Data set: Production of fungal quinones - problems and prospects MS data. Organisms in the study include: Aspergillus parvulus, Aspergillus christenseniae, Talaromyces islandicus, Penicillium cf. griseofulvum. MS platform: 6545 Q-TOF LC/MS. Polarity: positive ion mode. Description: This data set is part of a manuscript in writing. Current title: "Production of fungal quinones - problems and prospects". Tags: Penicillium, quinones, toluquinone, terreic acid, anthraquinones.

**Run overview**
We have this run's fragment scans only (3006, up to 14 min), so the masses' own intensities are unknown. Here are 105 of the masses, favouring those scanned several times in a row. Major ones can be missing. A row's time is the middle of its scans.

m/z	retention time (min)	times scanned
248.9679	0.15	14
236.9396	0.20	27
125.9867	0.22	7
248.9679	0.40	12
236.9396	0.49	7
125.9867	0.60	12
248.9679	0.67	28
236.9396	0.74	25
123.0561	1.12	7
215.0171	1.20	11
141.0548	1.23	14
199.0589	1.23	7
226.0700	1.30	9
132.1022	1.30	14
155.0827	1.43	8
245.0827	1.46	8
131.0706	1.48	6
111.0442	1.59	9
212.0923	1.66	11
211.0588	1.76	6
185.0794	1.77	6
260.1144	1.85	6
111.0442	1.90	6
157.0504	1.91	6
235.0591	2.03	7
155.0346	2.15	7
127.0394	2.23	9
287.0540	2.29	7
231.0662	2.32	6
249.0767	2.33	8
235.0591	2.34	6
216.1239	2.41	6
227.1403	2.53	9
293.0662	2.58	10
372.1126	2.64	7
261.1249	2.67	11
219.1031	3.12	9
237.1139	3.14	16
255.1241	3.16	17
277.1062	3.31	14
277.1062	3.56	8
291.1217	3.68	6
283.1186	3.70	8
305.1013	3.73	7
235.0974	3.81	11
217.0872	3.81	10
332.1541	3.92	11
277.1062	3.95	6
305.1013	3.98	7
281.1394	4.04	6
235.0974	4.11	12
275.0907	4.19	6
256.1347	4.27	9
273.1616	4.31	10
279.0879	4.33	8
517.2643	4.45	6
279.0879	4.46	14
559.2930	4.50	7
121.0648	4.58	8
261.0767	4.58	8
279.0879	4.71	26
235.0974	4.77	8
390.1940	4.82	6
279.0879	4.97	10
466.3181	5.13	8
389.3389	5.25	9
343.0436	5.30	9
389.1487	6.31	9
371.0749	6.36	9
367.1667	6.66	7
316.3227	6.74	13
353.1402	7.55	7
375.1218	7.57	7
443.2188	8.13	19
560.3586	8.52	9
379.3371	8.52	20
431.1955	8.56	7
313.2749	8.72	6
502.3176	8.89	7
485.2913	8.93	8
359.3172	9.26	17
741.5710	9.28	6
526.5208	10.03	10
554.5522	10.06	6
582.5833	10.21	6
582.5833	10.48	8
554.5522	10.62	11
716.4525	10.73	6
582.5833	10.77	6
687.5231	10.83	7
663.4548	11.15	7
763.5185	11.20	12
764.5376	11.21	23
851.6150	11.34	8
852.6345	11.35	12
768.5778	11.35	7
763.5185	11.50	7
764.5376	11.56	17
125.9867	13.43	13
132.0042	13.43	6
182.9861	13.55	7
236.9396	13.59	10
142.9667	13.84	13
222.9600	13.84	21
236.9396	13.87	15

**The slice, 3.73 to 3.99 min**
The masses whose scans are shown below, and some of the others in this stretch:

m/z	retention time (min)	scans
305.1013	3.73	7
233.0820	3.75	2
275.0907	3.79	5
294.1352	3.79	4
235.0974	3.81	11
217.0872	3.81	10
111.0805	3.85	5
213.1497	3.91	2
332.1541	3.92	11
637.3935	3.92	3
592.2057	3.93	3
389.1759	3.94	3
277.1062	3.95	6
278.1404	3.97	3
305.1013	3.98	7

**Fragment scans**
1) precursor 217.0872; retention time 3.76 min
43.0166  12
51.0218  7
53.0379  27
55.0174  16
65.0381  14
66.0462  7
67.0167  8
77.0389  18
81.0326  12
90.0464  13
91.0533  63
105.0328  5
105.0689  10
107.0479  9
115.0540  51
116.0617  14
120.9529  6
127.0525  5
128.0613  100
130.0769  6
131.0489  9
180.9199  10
The ion is C13H13O3+.
Peak formulas, by exact mass: m/z 43.0166 C2H3O+ | m/z 51.0218 C4H3+ | m/z 53.0379 C4H5+ | m/z 55.0174 C3H3O+ | m/z 65.0381 C5H5+ | m/z 67.0167 C4H3O+ | m/z 77.0389 C6H5+ | m/z 81.0326 C5H5O+ | m/z 90.0464 C7H6+• | m/z 91.0533 C7H7+ | m/z 105.0328 C7H5O+ | m/z 105.0689 C8H9+ | m/z 107.0479 C7H7O+ | m/z 115.0540 C9H7+ | m/z 116.0617 C9H8+• | m/z 128.0613 C10H8+• | m/z 131.0489 C9H7O+

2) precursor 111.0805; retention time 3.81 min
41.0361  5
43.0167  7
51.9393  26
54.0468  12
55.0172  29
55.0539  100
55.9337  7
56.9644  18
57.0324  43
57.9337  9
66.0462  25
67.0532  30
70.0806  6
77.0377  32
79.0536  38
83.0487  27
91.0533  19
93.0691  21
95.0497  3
The ion is C7H11O+.
Peak formulas, by exact mass: m/z 43.0167 C2H3O+ | m/z 55.0172 C3H3O+ | m/z 55.0539 C4H7+ | m/z 57.0324 C3H5O+ | m/z 67.0532 C5H7+ | m/z 77.0377 C6H5+ | m/z 79.0536 C6H7+ | m/z 83.0487 C5H7O+ | m/z 93.0691 C7H9+

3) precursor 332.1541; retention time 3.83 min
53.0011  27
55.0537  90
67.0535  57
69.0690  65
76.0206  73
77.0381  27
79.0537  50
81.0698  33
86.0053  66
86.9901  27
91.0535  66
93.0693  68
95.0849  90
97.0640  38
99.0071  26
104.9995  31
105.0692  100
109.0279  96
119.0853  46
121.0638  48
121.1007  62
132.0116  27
Likely formula C15H25NO5S ([M+H]+, ion C15H26NO5S+). A better scan would help confirm this.
Peak formulas, by exact mass: m/z 53.0011 C3HO+ | m/z 55.0537 C4H7+ | m/z 67.0535 C5H7+ | m/z 69.0690 C5H9+ | m/z 76.0206 C2H6NS+ | m/z 77.0381 C6H5+ | m/z 79.0537 C6H7+ | m/z 81.0698 C6H9+ | m/z 86.0053 C3H4NS+ | m/z 86.9901 C3H3OS+ | m/z 91.0535 C7H7+ | m/z 93.0693 C7H9+ | m/z 95.0849 C7H11+ | m/z 97.0640 C6H9O+ | m/z 99.0071 C4H3O3+ | m/z 104.9995 C3H5O2S+ | m/z 105.0692 C8H9+ | m/z 109.0279 C6H5O2+ | m/z 119.0853 C9H11+ | m/z 121.0638 C8H9O+ | m/z 121.1007 C9H13+ | m/z 132.0116 C4H6NO2S+

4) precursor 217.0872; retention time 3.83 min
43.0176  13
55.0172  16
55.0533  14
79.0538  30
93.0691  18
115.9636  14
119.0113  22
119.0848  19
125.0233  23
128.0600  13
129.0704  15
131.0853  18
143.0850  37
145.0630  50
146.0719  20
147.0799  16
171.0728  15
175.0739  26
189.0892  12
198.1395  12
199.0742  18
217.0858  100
The ion is C13H13O3+.
Peak formulas, by exact mass: m/z 43.0176 C2H3O+ | m/z 55.0172 C3H3O+ | m/z 55.0533 C4H7+ | m/z 79.0538 C6H7+ | m/z 93.0691 C7H9+ | m/z 119.0848 C9H11+ | m/z 125.0233 C6H5O3+ | m/z 129.0704 C10H9+ | m/z 131.0853 C10H11+ | m/z 143.0850 C11H11+ | m/z 146.0719 C10H10O+• | m/z 147.0799 C10H11O+ | m/z 175.0739 C11H11O2+ | m/z 189.0892 C12H13O2+ | m/z 199.0742 C13H11O2+ | m/z 217.0858 C13H13O3+ (precursor)

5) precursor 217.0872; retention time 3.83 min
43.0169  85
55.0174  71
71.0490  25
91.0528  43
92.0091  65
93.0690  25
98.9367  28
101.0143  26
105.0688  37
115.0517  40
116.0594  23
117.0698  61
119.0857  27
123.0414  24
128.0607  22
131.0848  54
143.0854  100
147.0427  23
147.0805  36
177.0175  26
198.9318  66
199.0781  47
Tentative composition C13H13O3+.
Structure candidates for C13H12O3 [M+H]+, most likely first: CC1CC2C(=O)OC(=O)C2c2ccccc21 (0.14) | 3-[(E)-3-phenylprop-2-enyl]oxolane-2,5-dione, O=C1CC(CC=Cc2ccccc2)C(=O)O1 (0.08) | none of these (0.78)
Peak formulas, by exact mass: m/z 43.0169 C2H3O+ | m/z 55.0174 C3H3O+ | m/z 71.0490 C4H7O+ | m/z 91.0528 C7H7+ | m/z 93.0690 C7H9+ | m/z 105.0688 C8H9+ | m/z 117.0698 C9H9+ | m/z 119.0857 C9H11+ | m/z 128.0607 C10H8+• | m/z 131.0848 C10H11+ | m/z 143.0854 C11H11+ | m/z 147.0427 C9H7O2+ | m/z 147.0805 C10H11O+

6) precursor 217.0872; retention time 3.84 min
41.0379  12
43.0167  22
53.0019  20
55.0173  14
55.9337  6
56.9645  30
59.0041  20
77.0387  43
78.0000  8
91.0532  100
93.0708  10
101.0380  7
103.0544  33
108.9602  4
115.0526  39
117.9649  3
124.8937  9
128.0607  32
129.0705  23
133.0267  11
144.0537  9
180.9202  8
Likely formula C13H12O3 ([M+H]+, ion C13H13O3+).
Peak formulas, by exact mass: m/z 41.0379 C3H5+ | m/z 43.0167 C2H3O+ | m/z 53.0019 C3HO+ | m/z 55.0173 C3H3O+ | m/z 77.0387 C6H5+ | m/z 91.0532 C7H7+ | m/z 101.0380 C8H5+ | m/z 103.0544 C8H7+ | m/z 128.0607 C10H8+•

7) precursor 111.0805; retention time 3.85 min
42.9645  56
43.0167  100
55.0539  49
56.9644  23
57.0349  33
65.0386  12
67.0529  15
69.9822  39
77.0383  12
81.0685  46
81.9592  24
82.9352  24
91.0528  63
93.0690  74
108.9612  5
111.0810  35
Tentative composition C7H11O+.

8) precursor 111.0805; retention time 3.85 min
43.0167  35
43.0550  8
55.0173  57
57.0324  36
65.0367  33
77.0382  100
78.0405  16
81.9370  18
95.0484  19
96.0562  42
Likely formula C7H10O ([M+H]+, ion C7H11O+).
Structure candidates for C7H10O [M+H]+, most likely first: 4,4-Dimethyl-2-cyclopenten-1-one, CC1(C)C=CC(=O)C1 (0.10) | 3,5-dimethylcyclopent-2-en-1-one, CC1=CC(=O)C(C)C1 (0.04) | none of these (0.86)
Peak formulas, by exact mass: m/z 43.0167 C2H3O+ | m/z 43.0550 C3H7+ | m/z 55.0173 C3H3O+ | m/z 57.0324 C3H5O+ | m/z 77.0382 C6H5+ | m/z 95.0484 C6H7O+

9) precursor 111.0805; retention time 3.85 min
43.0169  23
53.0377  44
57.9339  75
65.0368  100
Tentative composition C7H11O+. A better scan would help confirm this. Much of the strong signal is not assigned to this ion.

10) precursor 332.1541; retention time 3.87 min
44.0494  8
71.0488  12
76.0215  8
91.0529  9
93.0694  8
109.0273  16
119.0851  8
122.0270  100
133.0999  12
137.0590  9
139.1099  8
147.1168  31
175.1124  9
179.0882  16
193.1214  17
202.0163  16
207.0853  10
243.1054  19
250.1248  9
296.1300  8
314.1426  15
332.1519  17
Likely formula C15H25NO5S ([M+H]+, ion C15H26NO5S+).
Peak formulas, by exact mass: m/z 44.0494 C2H6N+ | m/z 71.0488 C4H7O+ | m/z 76.0215 C2H6NS+ | m/z 91.0529 C7H7+ | m/z 93.0694 C7H9+ | m/z 109.0273 C6H5O2+ | m/z 119.0851 C9H11+ | m/z 122.0270 C3H8NO2S+ | m/z 133.0999 C10H13+ | m/z 137.0590 C8H9O2+ | m/z 147.1168 C11H15+ | m/z 179.0882 C11H15S+ | m/z 193.1214 C12H17O2+ | m/z 202.0163 C7H8NO4S+ | m/z 243.1054 C12H19O3S+ | m/z 250.1248 C14H20NOS+ | m/z 296.1300 C15H22NO3S+ | m/z 314.1426 C15H24NO4S+ | m/z 332.1519 C15H26NO5S+ (precursor)

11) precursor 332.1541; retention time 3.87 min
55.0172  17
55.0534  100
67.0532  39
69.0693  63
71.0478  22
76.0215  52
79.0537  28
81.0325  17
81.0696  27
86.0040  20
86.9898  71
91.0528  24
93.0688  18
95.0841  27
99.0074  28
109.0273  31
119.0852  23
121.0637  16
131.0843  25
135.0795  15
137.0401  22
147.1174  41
Tentative composition C15H26NO5S+.
Peak formulas, by exact mass: m/z 55.0172 C3H3O+ | m/z 55.0534 C4H7+ | m/z 67.0532 C5H7+ | m/z 69.0693 C5H9+ | m/z 76.0215 C2H6NS+ | m/z 79.0537 C6H7+ | m/z 81.0325 C5H5O+ | m/z 81.0696 C6H9+ | m/z 86.9898 C3H3OS+ | m/z 91.0528 C7H7+ | m/z 93.0688 C7H9+ | m/z 99.0074 C4H3O3+ | m/z 109.0273 C6H5O2+ | m/z 119.0852 C9H11+ | m/z 121.0637 C8H9O+ | m/z 131.0843 C10H11+ | m/z 135.0795 C9H11O+

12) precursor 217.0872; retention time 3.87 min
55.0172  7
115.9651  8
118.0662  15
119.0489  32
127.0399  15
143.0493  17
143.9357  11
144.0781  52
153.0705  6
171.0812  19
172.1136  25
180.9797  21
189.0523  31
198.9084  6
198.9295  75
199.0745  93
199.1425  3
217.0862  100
Likely formula C13H12O3 ([M+H]+, ion C13H13O3+).

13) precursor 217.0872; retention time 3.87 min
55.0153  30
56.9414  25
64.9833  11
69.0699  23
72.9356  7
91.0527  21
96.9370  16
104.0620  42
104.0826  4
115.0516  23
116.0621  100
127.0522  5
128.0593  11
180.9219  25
Tentative composition C13H13O3+.
Peak formulas, by exact mass: m/z 69.0699 C5H9+ | m/z 104.0620 C8H8+• | m/z 116.0621 C9H8+•

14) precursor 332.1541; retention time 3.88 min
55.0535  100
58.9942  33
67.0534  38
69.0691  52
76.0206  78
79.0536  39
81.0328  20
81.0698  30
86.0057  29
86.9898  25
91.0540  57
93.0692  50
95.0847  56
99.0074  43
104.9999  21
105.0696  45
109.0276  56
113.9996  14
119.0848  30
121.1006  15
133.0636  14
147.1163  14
Tentative composition C15H26NO5S+.
Peak formulas, by exact mass: m/z 55.0535 C4H7+ | m/z 58.9942 C2H3S+ | m/z 67.0534 C5H7+ | m/z 69.0691 C5H9+ | m/z 76.0206 C2H6NS+ | m/z 79.0536 C6H7+ | m/z 81.0328 C5H5O+ | m/z 81.0698 C6H9+ | m/z 86.0057 C3H4NS+ | m/z 86.9898 C3H3OS+ | m/z 91.0540 C7H7+ | m/z 93.0692 C7H9+ | m/z 95.0847 C7H11+ | m/z 99.0074 C4H3O3+ | m/z 104.9999 C3H5O2S+ | m/z 105.0696 C8H9+ | m/z 109.0276 C6H5O2+ | m/z 113.9996 C4H4NOS+ | m/z 119.0848 C9H11+ | m/z 121.1006 C9H13+ | m/z 133.0636 C9H9O+ | m/z 147.1163 C11H15+

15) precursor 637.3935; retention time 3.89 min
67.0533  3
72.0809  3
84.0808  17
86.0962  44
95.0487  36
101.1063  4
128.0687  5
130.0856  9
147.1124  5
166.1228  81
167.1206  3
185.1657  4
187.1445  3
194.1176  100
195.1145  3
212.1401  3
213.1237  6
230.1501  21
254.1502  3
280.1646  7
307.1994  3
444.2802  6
Tentative composition C31H53N6O8+.
Peak formulas, by exact mass: m/z 84.0808 C5H10N+ | m/z 86.0962 C5H12N+ | m/z 95.0487 C6H7O+ | m/z 101.1063 C5H13N2+ | m/z 130.0856 C6H12NO2+ | m/z 147.1124 C6H15N2O2+ | m/z 166.1228 C10H16NO+ | m/z 194.1176 C11H16NO2+ | m/z 213.1237 C10H17N2O3+ | m/z 280.1646 C14H22N3O3+ | m/z 444.2802 C20H38N5O6+

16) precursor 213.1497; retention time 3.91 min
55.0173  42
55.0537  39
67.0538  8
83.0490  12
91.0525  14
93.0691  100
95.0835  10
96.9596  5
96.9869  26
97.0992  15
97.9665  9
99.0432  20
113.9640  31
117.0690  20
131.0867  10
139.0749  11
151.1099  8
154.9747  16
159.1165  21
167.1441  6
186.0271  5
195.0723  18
Likely formula C12H20O3 ([M+H]+, ion C12H21O3+).
Structure candidates for C12H20O3 [M+H]+, most likely first: 12-methyl-oxacyclododecane-2,5-dione, CC1CCCCCCC(=O)CCC(=O)O1 (in silico) (0.08) | oxacyclotridecane-2,5-dione, O=C1CCCCCCCCOC(=O)CC1 (0.08) | none of these (0.84)
Peak formulas, by exact mass: m/z 55.0173 C3H3O+ | m/z 55.0537 C4H7+ | m/z 67.0538 C5H7+ | m/z 83.0490 C5H7O+ | m/z 93.0691 C7H9+ | m/z 99.0432 C5H7O2+ | m/z 117.0690 C9H9+ | m/z 139.0749 C8H11O2+ | m/z 159.1165 C12H15+

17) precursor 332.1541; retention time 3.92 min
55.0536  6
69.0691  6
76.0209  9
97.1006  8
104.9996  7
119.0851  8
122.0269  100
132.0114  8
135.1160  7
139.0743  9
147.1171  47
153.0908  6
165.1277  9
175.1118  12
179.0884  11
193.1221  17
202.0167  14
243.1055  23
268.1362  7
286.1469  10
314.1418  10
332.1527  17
Likely formula C15H25NO5S ([M+H]+, ion C15H26NO5S+).
Peak formulas, by exact mass: m/z 55.0536 C4H7+ | m/z 69.0691 C5H9+ | m/z 76.0209 C2H6NS+ | m/z 97.1006 C7H13+ | m/z 104.9996 C3H5O2S+ | m/z 119.0851 C9H11+ | m/z 122.0269 C3H8NO2S+ | m/z 132.0114 C4H6NO2S+ | m/z 135.1160 C10H15+ | m/z 139.0743 C8H11O2+ | m/z 147.1171 C11H15+ | m/z 153.0908 C9H13O2+ | m/z 165.1277 C11H17O+ | m/z 175.1118 C12H15O+ | m/z 179.0884 C11H15S+ | m/z 193.1221 C12H17O2+ | m/z 202.0167 C7H8NO4S+ | m/z 243.1055 C12H19O3S+ | m/z 268.1362 C14H22NO2S+ | m/z 286.1469 C14H24NO3S+ | m/z 314.1418 C15H24NO4S+ | m/z 332.1527 C15H26NO5S+ (precursor)

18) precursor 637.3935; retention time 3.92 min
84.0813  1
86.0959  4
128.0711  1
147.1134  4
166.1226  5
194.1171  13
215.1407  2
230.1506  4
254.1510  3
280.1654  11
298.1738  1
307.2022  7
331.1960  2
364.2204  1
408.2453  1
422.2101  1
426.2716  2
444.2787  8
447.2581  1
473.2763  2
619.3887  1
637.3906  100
Tentative composition C31H53N6O8+.
Peak formulas, by exact mass: m/z 84.0813 C5H10N+ | m/z 86.0959 C5H12N+ | m/z 128.0711 C6H10NO2+ | m/z 166.1226 C10H16NO+ | m/z 194.1171 C11H16NO2+ | m/z 215.1407 C13H17N3+• | m/z 280.1654 C14H22N3O3+ | m/z 307.2022 C17H27N2O3+ | m/z 331.1960 C14H27N4O5+ | m/z 364.2204 C19H30N3O4+ | m/z 444.2787 C20H38N5O6+ | m/z 447.2581 C23H35N4O5+ | m/z 637.3906 C31H53N6O8+ (precursor)

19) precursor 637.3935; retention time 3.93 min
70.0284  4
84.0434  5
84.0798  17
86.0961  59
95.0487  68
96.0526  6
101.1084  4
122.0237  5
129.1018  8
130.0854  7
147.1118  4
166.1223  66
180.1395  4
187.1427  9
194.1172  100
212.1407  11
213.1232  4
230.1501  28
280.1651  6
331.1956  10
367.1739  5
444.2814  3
Tentative composition C31H53N6O8+.
Peak formulas, by exact mass: m/z 84.0434 C4H6NO+ | m/z 84.0798 C5H10N+ | m/z 86.0961 C5H12N+ | m/z 95.0487 C6H7O+ | m/z 122.0237 C6H4NO2+ | m/z 129.1018 C6H13N2O+ | m/z 130.0854 C6H12NO2+ | m/z 166.1223 C10H16NO+ | m/z 187.1427 C9H19N2O2+ | m/z 194.1172 C11H16NO2+ | m/z 213.1232 C10H17N2O3+ | m/z 230.1501 C10H20N3O3+ | m/z 280.1651 C14H22N3O3+ | m/z 331.1956 C14H27N4O5+ | m/z 367.1739 C19H27O7+

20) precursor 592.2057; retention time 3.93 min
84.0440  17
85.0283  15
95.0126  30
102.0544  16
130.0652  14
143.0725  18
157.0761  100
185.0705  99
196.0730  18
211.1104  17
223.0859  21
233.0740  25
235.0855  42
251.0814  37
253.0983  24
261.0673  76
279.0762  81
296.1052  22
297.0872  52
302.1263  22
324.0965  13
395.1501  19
By mass alone: 130.0652 C9H8N+, 102.0544 C4H8NO2+, 95.0126 C5H3O2+, 85.0283 C4H5O2+, 84.0440 C4H6NO+.

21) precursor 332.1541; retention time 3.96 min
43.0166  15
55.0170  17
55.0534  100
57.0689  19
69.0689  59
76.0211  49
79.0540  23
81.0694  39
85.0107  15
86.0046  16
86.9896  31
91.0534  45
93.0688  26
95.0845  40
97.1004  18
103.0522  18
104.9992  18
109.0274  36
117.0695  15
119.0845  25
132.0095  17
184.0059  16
Tentative composition C15H26NO5S+.
Peak formulas, by exact mass: m/z 55.0170 C3H3O+ | m/z 55.0534 C4H7+ | m/z 57.0689 C4H9+ | m/z 69.0689 C5H9+ | m/z 76.0211 C2H6NS+ | m/z 79.0540 C6H7+ | m/z 81.0694 C6H9+ | m/z 85.0107 C4H5S+ | m/z 86.0046 C3H4NS+ | m/z 86.9896 C3H3OS+ | m/z 91.0534 C7H7+ | m/z 93.0688 C7H9+ | m/z 95.0845 C7H11+ | m/z 97.1004 C7H13+ | m/z 104.9992 C3H5O2S+ | m/z 109.0274 C6H5O2+ | m/z 117.0695 C9H9+ | m/z 119.0845 C9H11+

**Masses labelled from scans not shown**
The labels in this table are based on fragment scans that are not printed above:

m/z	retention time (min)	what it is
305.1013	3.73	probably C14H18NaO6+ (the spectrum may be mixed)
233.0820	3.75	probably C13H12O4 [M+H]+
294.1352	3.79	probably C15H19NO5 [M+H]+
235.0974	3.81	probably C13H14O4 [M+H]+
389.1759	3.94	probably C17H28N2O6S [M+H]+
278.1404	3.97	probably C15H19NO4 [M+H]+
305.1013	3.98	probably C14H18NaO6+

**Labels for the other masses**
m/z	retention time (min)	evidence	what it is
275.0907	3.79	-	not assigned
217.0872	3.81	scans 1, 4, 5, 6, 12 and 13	probably C13H12O3 [M+H]+
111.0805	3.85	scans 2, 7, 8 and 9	probably C7H10O [M+H]+
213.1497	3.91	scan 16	probably C12H20O3 [M+H]+
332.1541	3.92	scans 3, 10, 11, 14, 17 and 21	probably C15H25NO5S [M+H]+
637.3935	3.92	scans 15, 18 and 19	tentatively C31H53N6O8+
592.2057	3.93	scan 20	not assigned
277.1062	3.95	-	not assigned